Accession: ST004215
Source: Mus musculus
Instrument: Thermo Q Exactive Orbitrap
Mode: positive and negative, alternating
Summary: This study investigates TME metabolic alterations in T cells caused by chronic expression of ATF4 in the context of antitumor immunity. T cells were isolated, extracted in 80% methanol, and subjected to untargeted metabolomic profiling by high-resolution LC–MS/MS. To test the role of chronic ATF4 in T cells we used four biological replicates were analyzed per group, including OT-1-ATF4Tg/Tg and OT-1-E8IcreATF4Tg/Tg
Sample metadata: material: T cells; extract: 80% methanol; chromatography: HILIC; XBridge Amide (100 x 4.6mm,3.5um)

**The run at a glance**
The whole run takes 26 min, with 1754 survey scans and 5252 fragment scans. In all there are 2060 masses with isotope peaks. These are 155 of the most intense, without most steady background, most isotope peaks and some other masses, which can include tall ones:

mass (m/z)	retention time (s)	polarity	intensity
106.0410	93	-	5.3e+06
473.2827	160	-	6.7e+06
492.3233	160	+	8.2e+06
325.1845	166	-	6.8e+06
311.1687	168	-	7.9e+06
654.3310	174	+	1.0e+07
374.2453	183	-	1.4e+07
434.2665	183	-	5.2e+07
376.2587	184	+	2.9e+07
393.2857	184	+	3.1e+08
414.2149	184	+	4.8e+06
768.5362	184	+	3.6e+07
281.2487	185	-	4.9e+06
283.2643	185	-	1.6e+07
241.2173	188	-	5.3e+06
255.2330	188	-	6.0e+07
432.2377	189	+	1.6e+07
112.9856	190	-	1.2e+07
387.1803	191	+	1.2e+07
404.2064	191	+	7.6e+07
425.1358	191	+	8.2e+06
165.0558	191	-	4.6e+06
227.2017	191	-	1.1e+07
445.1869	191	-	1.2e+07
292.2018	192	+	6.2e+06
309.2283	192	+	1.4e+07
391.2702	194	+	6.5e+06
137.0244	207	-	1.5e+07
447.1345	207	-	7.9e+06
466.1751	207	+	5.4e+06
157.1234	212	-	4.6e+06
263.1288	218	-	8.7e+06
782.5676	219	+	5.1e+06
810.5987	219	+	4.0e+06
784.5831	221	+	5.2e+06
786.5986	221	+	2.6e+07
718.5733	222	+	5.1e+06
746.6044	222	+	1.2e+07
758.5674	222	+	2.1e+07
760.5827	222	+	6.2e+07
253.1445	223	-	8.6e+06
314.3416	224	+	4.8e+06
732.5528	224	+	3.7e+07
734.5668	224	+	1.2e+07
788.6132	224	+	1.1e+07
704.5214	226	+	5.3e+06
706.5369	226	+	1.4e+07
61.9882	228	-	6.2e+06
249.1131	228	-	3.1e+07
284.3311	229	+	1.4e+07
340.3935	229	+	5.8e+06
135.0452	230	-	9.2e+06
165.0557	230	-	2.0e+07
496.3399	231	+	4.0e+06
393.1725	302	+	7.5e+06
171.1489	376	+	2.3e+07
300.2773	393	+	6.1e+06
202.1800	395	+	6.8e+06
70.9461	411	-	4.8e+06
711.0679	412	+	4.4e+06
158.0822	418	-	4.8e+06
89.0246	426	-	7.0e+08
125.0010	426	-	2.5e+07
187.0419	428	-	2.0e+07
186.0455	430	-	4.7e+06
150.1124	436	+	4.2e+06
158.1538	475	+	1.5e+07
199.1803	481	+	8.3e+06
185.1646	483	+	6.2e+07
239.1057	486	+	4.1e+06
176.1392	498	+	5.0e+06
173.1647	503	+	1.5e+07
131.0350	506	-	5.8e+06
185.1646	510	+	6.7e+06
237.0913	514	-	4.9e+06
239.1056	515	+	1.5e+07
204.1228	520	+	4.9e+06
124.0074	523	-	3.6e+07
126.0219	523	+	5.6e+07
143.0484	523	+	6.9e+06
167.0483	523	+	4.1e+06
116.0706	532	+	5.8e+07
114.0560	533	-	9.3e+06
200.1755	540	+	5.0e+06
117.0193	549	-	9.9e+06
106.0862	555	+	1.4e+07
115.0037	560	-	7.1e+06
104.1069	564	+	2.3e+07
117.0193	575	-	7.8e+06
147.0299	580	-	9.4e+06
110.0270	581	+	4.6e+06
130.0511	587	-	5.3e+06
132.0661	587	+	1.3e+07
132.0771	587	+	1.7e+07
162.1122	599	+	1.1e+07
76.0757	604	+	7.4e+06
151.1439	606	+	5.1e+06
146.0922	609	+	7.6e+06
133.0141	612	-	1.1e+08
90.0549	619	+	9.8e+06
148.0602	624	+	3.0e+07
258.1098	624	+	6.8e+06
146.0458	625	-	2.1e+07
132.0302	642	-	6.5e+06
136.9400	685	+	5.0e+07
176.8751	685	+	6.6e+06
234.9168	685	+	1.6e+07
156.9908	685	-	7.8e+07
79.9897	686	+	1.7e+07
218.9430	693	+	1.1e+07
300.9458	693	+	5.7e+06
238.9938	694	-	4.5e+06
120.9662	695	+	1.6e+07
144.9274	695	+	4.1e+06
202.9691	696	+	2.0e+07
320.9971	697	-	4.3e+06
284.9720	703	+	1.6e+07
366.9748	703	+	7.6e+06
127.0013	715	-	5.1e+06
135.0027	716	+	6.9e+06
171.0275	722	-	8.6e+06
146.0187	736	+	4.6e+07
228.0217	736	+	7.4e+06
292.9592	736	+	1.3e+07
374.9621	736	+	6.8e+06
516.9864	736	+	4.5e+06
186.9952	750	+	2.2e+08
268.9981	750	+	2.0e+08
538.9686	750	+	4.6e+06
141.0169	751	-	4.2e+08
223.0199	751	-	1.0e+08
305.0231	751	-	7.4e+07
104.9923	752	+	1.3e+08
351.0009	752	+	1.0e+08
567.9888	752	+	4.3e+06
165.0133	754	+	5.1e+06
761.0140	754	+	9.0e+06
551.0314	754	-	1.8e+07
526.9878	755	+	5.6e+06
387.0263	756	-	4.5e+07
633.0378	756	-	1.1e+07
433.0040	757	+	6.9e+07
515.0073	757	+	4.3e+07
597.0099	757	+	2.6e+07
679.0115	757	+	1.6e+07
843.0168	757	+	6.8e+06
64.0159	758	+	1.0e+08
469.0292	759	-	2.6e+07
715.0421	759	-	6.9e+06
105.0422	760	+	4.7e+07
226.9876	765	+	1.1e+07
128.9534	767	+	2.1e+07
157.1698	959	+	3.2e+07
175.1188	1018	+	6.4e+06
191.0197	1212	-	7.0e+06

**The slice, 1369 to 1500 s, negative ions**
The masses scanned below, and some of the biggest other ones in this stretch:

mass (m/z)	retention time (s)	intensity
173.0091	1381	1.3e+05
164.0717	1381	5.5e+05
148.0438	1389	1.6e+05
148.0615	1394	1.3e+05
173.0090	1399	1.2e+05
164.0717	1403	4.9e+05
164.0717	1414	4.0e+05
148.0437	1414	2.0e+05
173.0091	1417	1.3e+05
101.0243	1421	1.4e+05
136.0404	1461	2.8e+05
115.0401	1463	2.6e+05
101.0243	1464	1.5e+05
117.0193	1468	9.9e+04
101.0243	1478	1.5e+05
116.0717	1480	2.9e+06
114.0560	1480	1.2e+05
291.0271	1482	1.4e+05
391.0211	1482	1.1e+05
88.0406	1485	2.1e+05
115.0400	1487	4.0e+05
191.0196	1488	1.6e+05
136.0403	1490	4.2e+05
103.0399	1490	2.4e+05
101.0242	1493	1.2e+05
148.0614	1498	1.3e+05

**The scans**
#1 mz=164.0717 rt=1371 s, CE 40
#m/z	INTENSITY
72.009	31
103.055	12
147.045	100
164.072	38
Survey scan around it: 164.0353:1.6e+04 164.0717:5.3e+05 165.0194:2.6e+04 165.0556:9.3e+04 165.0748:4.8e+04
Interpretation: [M-H]- of C9H11NO2, probably Phenylalanine, NC(Cc1ccccc1)C(=O)O. Confidence 0.75.
Chance of each structure for C9H11NO2 [M-H]-:
- Phenylalanine, NC(Cc1ccccc1)C(=O)O (0.75)
- other (0.25)
Assigned peaks:
- m/z 72.009 C2H2NO2- (C7H8 lost)
- m/z 103.055 C8H7- (CH3NO2 lost)
- m/z 147.045 C9H7O2- (NH3 lost)
- m/z 164.072 C9H10NO2- (precursor)

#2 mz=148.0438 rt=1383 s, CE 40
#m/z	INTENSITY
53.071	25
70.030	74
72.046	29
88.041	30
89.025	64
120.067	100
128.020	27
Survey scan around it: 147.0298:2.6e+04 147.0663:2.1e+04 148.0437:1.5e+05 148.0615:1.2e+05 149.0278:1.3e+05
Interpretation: Tentative composition C5H10NO2S-. Much of the strong signal is not assigned to this ion.

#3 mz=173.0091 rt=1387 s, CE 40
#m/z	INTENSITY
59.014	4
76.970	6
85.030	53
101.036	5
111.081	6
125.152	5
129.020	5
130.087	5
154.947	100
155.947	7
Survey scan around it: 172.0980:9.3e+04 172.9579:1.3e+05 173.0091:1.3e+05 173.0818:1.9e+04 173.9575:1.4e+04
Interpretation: The ion is C6H5O6-. Much of the strong signal is not assigned to this ion. The spectrum may be mixed.

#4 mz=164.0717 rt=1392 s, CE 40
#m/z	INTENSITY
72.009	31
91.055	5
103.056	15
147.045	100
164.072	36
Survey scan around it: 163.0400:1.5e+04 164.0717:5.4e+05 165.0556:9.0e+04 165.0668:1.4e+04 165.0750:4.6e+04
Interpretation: [M-H]- of C9H11NO2, probably Phenylalanine, NC(Cc1ccccc1)C(=O)O. Confidence 0.75. Class: Carboxylic acids and derivatives.
Chance of each structure for C9H11NO2 [M-H]-:
- Phenylalanine, NC(Cc1ccccc1)C(=O)O (0.75)
- other (0.25)
Assigned peaks:
- m/z 72.009 C2H2NO2- (C7H8 lost)
- m/z 91.055 C7H7- (*Cc1ccccc1)
- m/z 103.056 C8H7- (CH3NO2 lost)
- m/z 147.045 C9H7O2- (NH3 lost)
- m/z 164.072 C9H10NO2- (precursor)

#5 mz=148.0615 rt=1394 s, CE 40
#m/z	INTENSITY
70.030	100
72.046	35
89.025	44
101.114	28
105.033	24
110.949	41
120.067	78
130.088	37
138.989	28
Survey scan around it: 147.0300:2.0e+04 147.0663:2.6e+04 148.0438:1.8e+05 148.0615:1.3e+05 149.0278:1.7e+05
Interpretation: Tentative composition C5H10NO4-. Confidence 0.85. The spectrum may be mixed.
Assigned peaks:
- m/z 70.030 C3H4NO- (C2H6O3 lost)
- m/z 72.046 C3H6NO- (C2H4O3 lost)
- m/z 89.025 C3H5O3- (C2H5NO lost)
- m/z 120.067 C4H10NO3- (CO lost)

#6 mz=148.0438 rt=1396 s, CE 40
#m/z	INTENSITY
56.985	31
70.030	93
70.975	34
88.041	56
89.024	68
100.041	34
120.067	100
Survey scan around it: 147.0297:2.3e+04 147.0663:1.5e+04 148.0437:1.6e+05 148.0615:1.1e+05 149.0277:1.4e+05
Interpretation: Tentative composition C5H10NO2S-. Much of the strong signal is not assigned to this ion.

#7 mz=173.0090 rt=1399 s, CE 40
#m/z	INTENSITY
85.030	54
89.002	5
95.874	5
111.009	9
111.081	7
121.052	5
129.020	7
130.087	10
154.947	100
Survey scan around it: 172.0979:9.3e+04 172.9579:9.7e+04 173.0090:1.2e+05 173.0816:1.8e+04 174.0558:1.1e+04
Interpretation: Tentatively Aconitic acid, O=C(O)C=C(CC(=O)O)C(=O)O (C6H6O6, [M-H]-). Much of the strong signal is not assigned to this ion. The spectrum may be mixed.

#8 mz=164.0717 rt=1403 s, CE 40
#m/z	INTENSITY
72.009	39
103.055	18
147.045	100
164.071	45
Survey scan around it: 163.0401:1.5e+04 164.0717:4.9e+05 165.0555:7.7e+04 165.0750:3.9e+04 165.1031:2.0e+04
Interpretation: [M-H]- of C9H11NO2, probably Phenylalanine, NC(Cc1ccccc1)C(=O)O. Confidence 0.74.
Chance of each structure for C9H11NO2 [M-H]-:
- Phenylalanine, NC(Cc1ccccc1)C(=O)O (0.74)
- other (0.26)
Assigned peaks:
- m/z 72.009 C2H2NO2- (C7H8 lost)
- m/z 103.055 C8H7- (CH3NO2 lost)
- m/z 147.045 C9H7O2- (NH3 lost)
- m/z 164.071 C9H10NO2- (precursor)

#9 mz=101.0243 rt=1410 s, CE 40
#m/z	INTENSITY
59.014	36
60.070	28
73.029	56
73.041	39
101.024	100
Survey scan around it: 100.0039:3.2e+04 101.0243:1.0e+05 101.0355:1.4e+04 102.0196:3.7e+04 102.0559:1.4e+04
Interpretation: Likely formula C4H6O3 ([M-H]-, ion C4H5O3-). Confidence 0.83.
Chance of each structure for C4H6O3 [M-H]-:
- Acetic anhydride, CC(=O)OC(C)=O (0.27)
- 2-Oxobutyric acid, CCC(=O)C(=O)O (0.04)
- other (0.69)
Assigned peaks:
- m/z 59.014 C2H3O2- (C2H2O lost)
- m/z 73.029 C3H5O2- (CO lost)
- m/z 101.024 C4H5O3- (precursor)

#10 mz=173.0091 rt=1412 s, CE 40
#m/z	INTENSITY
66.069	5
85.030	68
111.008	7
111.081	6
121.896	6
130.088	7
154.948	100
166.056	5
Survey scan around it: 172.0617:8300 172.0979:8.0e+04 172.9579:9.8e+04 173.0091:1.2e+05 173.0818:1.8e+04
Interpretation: Tentatively Aconitic acid, O=C(O)C=C(CC(=O)O)C(=O)O (C6H6O6, [M-H]-). Much of the strong signal is not assigned to this ion. The spectrum may be mixed.

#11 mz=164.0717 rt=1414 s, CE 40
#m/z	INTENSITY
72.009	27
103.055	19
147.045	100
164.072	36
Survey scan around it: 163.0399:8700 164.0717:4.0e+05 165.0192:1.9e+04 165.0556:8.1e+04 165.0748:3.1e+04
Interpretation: [M-H]- of C9H11NO2, probably Phenylalanine, NC(Cc1ccccc1)C(=O)O. Confidence 0.74. Class: Carboxylic acids and derivatives.
Chance of each structure for C9H11NO2 [M-H]-:
- Phenylalanine, NC(Cc1ccccc1)C(=O)O (0.74)
- other (0.26)
Assigned peaks:
- m/z 72.009 C2H2NO2- (C7H8 lost)
- m/z 103.055 C8H7- (CH3NO2 lost)
- m/z 147.045 C9H7O2- (NH3 lost)
- m/z 164.072 C9H10NO2- (precursor)

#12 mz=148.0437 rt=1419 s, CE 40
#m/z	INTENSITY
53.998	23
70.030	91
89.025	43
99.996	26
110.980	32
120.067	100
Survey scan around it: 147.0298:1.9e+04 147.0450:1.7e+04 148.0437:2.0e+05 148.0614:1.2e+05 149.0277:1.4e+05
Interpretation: The ion is C5H10NO2S-. This scan alone may not settle the call. Much of the strong signal is not assigned to this ion.

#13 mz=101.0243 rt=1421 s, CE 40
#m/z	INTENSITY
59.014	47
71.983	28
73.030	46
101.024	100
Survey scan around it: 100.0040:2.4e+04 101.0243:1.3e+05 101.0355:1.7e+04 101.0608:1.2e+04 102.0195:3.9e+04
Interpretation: Likely formula C4H6O3 ([M-H]-, ion C4H5O3-). Confidence 0.88.
Chance of each structure for C4H6O3 [M-H]-:
- 2,3-dihydroxybut-3-enal, C=C(O)C(O)C=O (0.14)
- Acetic anhydride, CC(=O)OC(C)=O (0.05)
- other (0.81)
Assigned peaks:
- m/z 59.014 C2H3O2- (C2H2O lost)
- m/z 73.030 C3H5O2- (CO lost)
- m/z 101.024 C4H5O3- (precursor)

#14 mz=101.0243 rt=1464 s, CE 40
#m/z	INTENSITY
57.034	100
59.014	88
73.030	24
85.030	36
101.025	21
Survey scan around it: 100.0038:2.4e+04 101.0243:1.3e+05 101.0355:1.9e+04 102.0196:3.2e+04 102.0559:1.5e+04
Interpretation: Likely formula C4H6O3 ([M-H]-, ion C4H5O3-). Confidence 0.99.
Chance of each structure for C4H6O3 [M-H]-:
- 2-methylprop-2-eneperoxoic acid, C=C(C)C(=O)OO (0.26)
- but-2-eneperoxoic acid, CC=CC(=O)OO (0.06)
- oxido(3-oxobutan-2-ylidene)oxidanium, CC(=O)C(C)=[O+][O-] (0.03)
- other (0.65)
Assigned peaks:
- m/z 57.034 C3H5O- (CO2 lost)
- m/z 59.014 C2H3O2- (C2H2O lost)
- m/z 73.030 C3H5O2- (CO lost)
- m/z 101.025 C4H5O3- (precursor)

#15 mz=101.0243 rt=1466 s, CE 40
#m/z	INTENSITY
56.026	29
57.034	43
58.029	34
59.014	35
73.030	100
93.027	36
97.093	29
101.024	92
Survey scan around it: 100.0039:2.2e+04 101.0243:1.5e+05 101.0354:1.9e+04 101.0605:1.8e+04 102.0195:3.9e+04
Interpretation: Likely formula C4H6O3 ([M-H]-, ion C4H5O3-). Confidence 0.95.
Chance of each structure for C4H6O3 [M-H]-:
- 2-Oxobutyric acid, CCC(=O)C(=O)O (0.35)
- Methylmalonic acid semialdehyde, CC(C=O)C(=O)O (0.06)
- Methyl pyruvate, COC(=O)C(C)=O (0.05)
- 3-hydroxybut-2-enoic acid, CC(O)=CC(=O)O (0.04)
- 1-hydroxybutane-2,3-dione, CC(=O)C(=O)CO (in silico) (0.03)
- other (0.47)
Assigned peaks:
- m/z 57.034 C3H5O- (CO2 lost)
- m/z 59.014 C2H3O2- (C2H2O lost)
- m/z 73.030 C3H5O2- (CO lost)
- m/z 101.024 C4H5O3- (precursor)

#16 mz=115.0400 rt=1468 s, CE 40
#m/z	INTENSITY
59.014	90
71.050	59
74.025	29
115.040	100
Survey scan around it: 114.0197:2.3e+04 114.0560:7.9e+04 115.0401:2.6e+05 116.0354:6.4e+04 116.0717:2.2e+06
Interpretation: The ion is C5H7O3-. Confidence 1.00.
Assigned peaks:
- m/z 59.014 C2H3O2- (C3H4O lost)
- m/z 71.050 C4H7O- (CO2 lost)
- m/z 115.040 C5H7O3- (precursor)

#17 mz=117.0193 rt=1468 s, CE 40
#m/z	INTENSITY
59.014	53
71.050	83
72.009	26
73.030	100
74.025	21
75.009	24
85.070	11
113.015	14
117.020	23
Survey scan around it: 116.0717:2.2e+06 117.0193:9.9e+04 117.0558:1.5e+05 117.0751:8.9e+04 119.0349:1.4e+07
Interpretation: The ion is C4H5O4-. Confidence 1.00.
Assigned peaks:
- m/z 59.014 C2H3O2- (C2H2O2 lost)
- m/z 73.030 C3H5O2- (CO2 lost)
- m/z 75.009 C2H3O3- (C2H2O lost)
- m/z 117.020 C4H5O4- (precursor)

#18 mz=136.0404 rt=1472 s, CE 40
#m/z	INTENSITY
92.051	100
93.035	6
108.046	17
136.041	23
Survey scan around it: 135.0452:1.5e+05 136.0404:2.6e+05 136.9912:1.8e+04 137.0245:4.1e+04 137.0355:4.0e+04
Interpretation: Likely formula C7H7NO2 ([M-H]-, ion C7H6NO2-). Confidence 0.98.
Chance of each structure for C7H7NO2 [M-H]-:
- 2-Aminobenzoic acid, Nc1ccccc1C(=O)O (0.05)
- N-hydroxy-N-phenylformamide, O=CN(O)c1ccccc1 (0.03)
- 4-aminobenzoic acid, Nc1ccc(C(=O)O)cc1 (0.03)
- other (0.89)
Assigned peaks:
- m/z 92.051 C6H6N- (CO2 lost)
- m/z 93.035 C6H5O- (HNCO lost)
- m/z 108.046 C6H6NO- (CO lost)
- m/z 136.041 C7H6NO2- (precursor)

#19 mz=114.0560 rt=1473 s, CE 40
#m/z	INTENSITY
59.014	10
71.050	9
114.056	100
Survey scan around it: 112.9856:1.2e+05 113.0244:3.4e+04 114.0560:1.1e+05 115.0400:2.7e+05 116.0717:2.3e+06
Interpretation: Likely formula C5H9NO2 ([M-H]-, ion C5H8NO2-). Confidence 0.90.
Assigned peaks:
- m/z 59.014 C2H3O2- (C3H5N lost)
- m/z 71.050 C4H7O- (HNCO lost)
- m/z 114.056 C5H8NO2- (precursor)

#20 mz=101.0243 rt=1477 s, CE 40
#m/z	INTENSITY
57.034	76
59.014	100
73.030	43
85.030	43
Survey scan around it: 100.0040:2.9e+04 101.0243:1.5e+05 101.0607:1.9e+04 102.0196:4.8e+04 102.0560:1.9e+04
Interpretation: Likely formula C4H6O3 ([M-H]-, ion C4H5O3-). Confidence 0.98.
Chance of each structure for C4H6O3 [M-H]-:
- 2-methylprop-2-eneperoxoic acid, C=C(C)C(=O)OO (0.26)
- but-2-eneperoxoic acid, CC=CC(=O)OO (0.06)
- oxido(3-oxobutan-2-ylidene)oxidanium, CC(=O)C(C)=[O+][O-] (0.03)
- other (0.65)
Assigned peaks:
- m/z 57.034 C3H5O- (CO2 lost)
- m/z 59.014 C2H3O2- (C2H2O lost)
- m/z 73.030 C3H5O2- (CO lost)

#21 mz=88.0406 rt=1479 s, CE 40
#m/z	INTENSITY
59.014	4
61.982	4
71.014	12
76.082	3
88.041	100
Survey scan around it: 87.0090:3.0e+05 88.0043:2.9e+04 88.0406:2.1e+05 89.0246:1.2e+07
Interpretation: Likely formula C3H7NO2 ([M-H]-, ion C3H6NO2-). Confidence 0.95.
Chance of each structure for C3H7NO2 [M-H]-:
- Alanine, CC(N)C(=O)O (0.22)
- beta-Alanine, NCCC(=O)O (0.21)
- Lactamide, CC(O)C(N)=O (0.03)
- other (0.54)
Assigned peaks:
- m/z 59.014 C2H3O2- (CH3N lost)
- m/z 71.014 C3H3O2- (NH3 lost)
- m/z 88.041 C3H6NO2- (precursor)

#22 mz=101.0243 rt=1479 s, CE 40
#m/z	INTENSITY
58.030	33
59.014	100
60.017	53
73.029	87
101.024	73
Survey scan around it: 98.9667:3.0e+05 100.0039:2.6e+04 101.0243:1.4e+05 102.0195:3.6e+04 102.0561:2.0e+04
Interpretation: The ion is C4H5O3-. Confidence 0.99.
Assigned peaks:
- m/z 59.014 C2H3O2- (C2H2O lost)
- m/z 73.029 C3H5O2- (CO lost)
- m/z 101.024 C4H5O3- (precursor)

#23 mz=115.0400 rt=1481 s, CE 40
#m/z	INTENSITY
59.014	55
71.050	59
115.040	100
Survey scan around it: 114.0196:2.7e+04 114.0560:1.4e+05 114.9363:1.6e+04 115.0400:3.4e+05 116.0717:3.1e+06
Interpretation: The ion is C5H7O3-. Confidence 0.98.
Assigned peaks:
- m/z 59.014 C2H3O2- (C3H4O lost)
- m/z 71.050 C4H7O- (CO2 lost)
- m/z 115.040 C5H7O3- (precursor)

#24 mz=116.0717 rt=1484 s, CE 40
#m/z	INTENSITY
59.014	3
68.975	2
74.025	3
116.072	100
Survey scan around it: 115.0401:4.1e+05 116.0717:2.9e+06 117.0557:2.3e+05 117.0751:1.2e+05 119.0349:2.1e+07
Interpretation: The ion is C5H10NO2-. Confidence 1.00.
Assigned peaks:
- m/z 59.014 C2H3O2- (C3H7N lost)
- m/z 74.025 C2H4NO2- (C3H6 lost)
- m/z 116.072 C5H10NO2- (precursor)

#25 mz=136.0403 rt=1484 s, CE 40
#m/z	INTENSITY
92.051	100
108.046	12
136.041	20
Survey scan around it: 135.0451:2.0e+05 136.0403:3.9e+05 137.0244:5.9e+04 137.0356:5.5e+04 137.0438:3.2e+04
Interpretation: Likely formula C7H7NO2 ([M-H]-, ion C7H6NO2-). Confidence 0.98.
Chance of each structure for C7H7NO2 [M-H]-:
- 2-Aminobenzoic acid, Nc1ccccc1C(=O)O (0.05)
- N-hydroxy-N-phenylformamide, O=CN(O)c1ccccc1 (0.03)
- 4-aminobenzoic acid, Nc1ccc(C(=O)O)cc1 (0.03)
- other (0.89)
Assigned peaks:
- m/z 92.051 C6H6N- (CO2 lost)
- m/z 108.046 C6H6NO- (CO lost)
- m/z 136.041 C7H6NO2- (precursor)

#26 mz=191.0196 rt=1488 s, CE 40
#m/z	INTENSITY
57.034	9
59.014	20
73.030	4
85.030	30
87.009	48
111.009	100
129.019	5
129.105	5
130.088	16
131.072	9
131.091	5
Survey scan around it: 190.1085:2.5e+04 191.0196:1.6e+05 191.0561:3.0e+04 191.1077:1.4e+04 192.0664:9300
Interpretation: Putatively Citric acid (C6H8O7, [M-H]-): O=C(O)CC(O)(CC(=O)O)C(=O)O.
Assigned peaks:
- m/z 57.034 C3H5O- (C3H2O6 lost)
- m/z 59.014 C2H3O2- acetate or sugar cross-ring ion
- m/z 85.030 C4H5O2- (C2H2O5 lost)
- m/z 87.009 C3H3O3- (C3H4O4 lost)
- m/z 111.009 C5H3O3- (CH4O4 lost)
- m/z 129.019 C5H5O4- (CH2O3 lost)

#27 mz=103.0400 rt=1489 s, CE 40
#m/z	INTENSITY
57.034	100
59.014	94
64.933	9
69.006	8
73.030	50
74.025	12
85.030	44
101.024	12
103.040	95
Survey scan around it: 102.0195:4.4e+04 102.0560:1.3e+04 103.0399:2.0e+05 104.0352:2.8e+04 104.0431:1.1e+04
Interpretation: The ion is C4H7O3-. Confidence 1.00.
Assigned peaks:
- m/z 57.034 C3H5O- (CH2O2 lost)
- m/z 59.014 C2H3O2- (C2H4O lost)
- m/z 73.030 C3H5O2- (CH2O lost)
- m/z 85.030 C4H5O2- (H2O lost)
- m/z 103.040 C4H7O3- (precursor)

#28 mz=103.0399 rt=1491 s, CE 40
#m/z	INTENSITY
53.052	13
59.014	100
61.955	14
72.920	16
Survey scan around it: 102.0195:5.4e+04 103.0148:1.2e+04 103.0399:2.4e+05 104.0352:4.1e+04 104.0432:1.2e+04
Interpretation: The ion is C4H7O3-. Confidence 1.00.
Assigned peaks:
- m/z 59.014 C2H3O2- (C2H4O lost)

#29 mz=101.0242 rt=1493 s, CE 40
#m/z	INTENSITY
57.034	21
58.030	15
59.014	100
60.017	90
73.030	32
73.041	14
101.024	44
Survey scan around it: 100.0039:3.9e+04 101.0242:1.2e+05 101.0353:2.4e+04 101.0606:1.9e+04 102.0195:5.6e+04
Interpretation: Likely formula C4H6O3 ([M-H]-, ion C4H5O3-). Confidence 0.96.
Chance of each structure for C4H6O3 [M-H]-:
- 2-Oxobutyric acid, CCC(=O)C(=O)O (0.06)
- 3-hydroxybut-2-enoic acid, CC(O)=CC(=O)O (0.06)
- Methylmalonic acid semialdehyde, CC(C=O)C(=O)O (0.04)
- other (0.84)
Assigned peaks:
- m/z 57.034 C3H5O- (CO2 lost)
- m/z 59.014 C2H3O2- (C2H2O lost)
- m/z 73.030 C3H5O2- (CO lost)
- m/z 101.024 C4H5O3- (precursor)

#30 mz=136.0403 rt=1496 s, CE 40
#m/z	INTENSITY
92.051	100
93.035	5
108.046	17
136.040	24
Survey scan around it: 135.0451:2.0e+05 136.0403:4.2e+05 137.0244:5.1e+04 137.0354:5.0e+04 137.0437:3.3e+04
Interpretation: Likely formula C7H7NO2 ([M-H]-, ion C7H6NO2-). Confidence 0.97.
Chance of each structure for C7H7NO2 [M-H]-:
- 2-Aminobenzoic acid, Nc1ccccc1C(=O)O (0.05)
- N-hydroxy-N-phenylformamide, O=CN(O)c1ccccc1 (0.03)
- 4-aminobenzoic acid, Nc1ccc(C(=O)O)cc1 (0.03)
- other (0.89)
Assigned peaks:
- m/z 92.051 C6H6N- (CO2 lost)
- m/z 93.035 C6H5O- (HNCO lost)
- m/z 108.046 C6H6NO- (CO lost)
- m/z 136.040 C7H6NO2- (precursor)

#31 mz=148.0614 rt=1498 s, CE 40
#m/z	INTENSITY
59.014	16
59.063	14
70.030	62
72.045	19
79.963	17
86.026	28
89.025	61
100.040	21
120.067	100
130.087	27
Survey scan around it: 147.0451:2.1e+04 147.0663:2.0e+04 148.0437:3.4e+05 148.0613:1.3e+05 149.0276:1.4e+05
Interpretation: The ion is C5H10NO4-. Confidence 0.99.
Assigned peaks:
- m/z 59.014 C2H3O2- (C3H7NO2 lost)
- m/z 70.030 C3H4NO- (C2H6O3 lost)
- m/z 72.045 C3H6NO- (C2H4O3 lost)
- m/z 86.026 C3H4NO2- (C2H6O2 lost)
- m/z 89.025 C3H5O3- (C2H5NO lost)
- m/z 100.040 C4H6NO2- (CH4O2 lost)
- m/z 120.067 C4H10NO3- (CO lost)

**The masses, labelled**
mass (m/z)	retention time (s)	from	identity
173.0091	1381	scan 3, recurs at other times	probably C6H5O6- (the spectrum may be mixed) (perhaps background, or a peak's tail)
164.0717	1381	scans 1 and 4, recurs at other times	likely Phenylalanine, C9H11NO2 [M-H]- (perhaps background, or a peak's tail)
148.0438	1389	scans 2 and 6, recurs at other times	tentatively C5H10NO2S- (the spectrum may be mixed) (perhaps background, or a peak's tail)
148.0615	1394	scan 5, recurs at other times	tentatively C5H10NO4- (the spectrum may be mixed) (perhaps background, or a peak's tail)
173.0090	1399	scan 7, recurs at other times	tentatively Aconitic acid, C6H6O6 [M-H]- (the spectrum may be mixed) (perhaps background, or a peak's tail)
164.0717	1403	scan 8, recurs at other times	likely Phenylalanine, C9H11NO2 [M-H]- (perhaps background, or a peak's tail)
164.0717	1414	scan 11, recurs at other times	likely Phenylalanine, C9H11NO2 [M-H]- (perhaps background, or a peak's tail)
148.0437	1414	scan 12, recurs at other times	probably C5H10NO2S- (the spectrum may be mixed) (perhaps background, or a peak's tail)
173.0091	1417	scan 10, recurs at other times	tentatively Aconitic acid, C6H6O6 [M-H]- (the spectrum may be mixed) (perhaps background, or a peak's tail)
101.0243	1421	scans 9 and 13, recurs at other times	probably C4H6O3 [M-H]- (perhaps background, or a peak's tail)
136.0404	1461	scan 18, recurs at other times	probably C7H7NO2 [M-H]- (perhaps background, or a peak's tail)
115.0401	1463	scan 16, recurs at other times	C5H7O3- (perhaps background, or a peak's tail)
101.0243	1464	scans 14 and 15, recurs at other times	probably C4H6O3 [M-H]- (perhaps background, or a peak's tail)
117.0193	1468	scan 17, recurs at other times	C4H5O4- (perhaps background, or a peak's tail)
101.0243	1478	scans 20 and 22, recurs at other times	probably C4H6O3 [M-H]- (perhaps background, or a peak's tail)
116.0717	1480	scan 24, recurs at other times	C5H10NO2- (perhaps background, or a peak's tail)
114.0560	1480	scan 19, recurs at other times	probably C5H9NO2 [M-H]- (perhaps background, or a peak's tail)
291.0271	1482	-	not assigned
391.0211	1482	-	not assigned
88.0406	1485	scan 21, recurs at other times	probably C3H7NO2 [M-H]- (perhaps background, or a peak's tail)
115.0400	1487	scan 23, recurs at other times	C5H7O3- (perhaps background, or a peak's tail)
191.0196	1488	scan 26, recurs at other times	putatively Citric acid, C6H8O7 [M-H]- (perhaps background, or a peak's tail)
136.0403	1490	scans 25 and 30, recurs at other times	probably C7H7NO2 [M-H]- (perhaps background, or a peak's tail)
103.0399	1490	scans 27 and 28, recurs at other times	C4H7O3- (perhaps background, or a peak's tail)
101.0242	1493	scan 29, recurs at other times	probably C4H6O3 [M-H]- (perhaps background, or a peak's tail)
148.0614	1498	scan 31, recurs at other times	C5H10NO4- (perhaps background, or a peak's tail)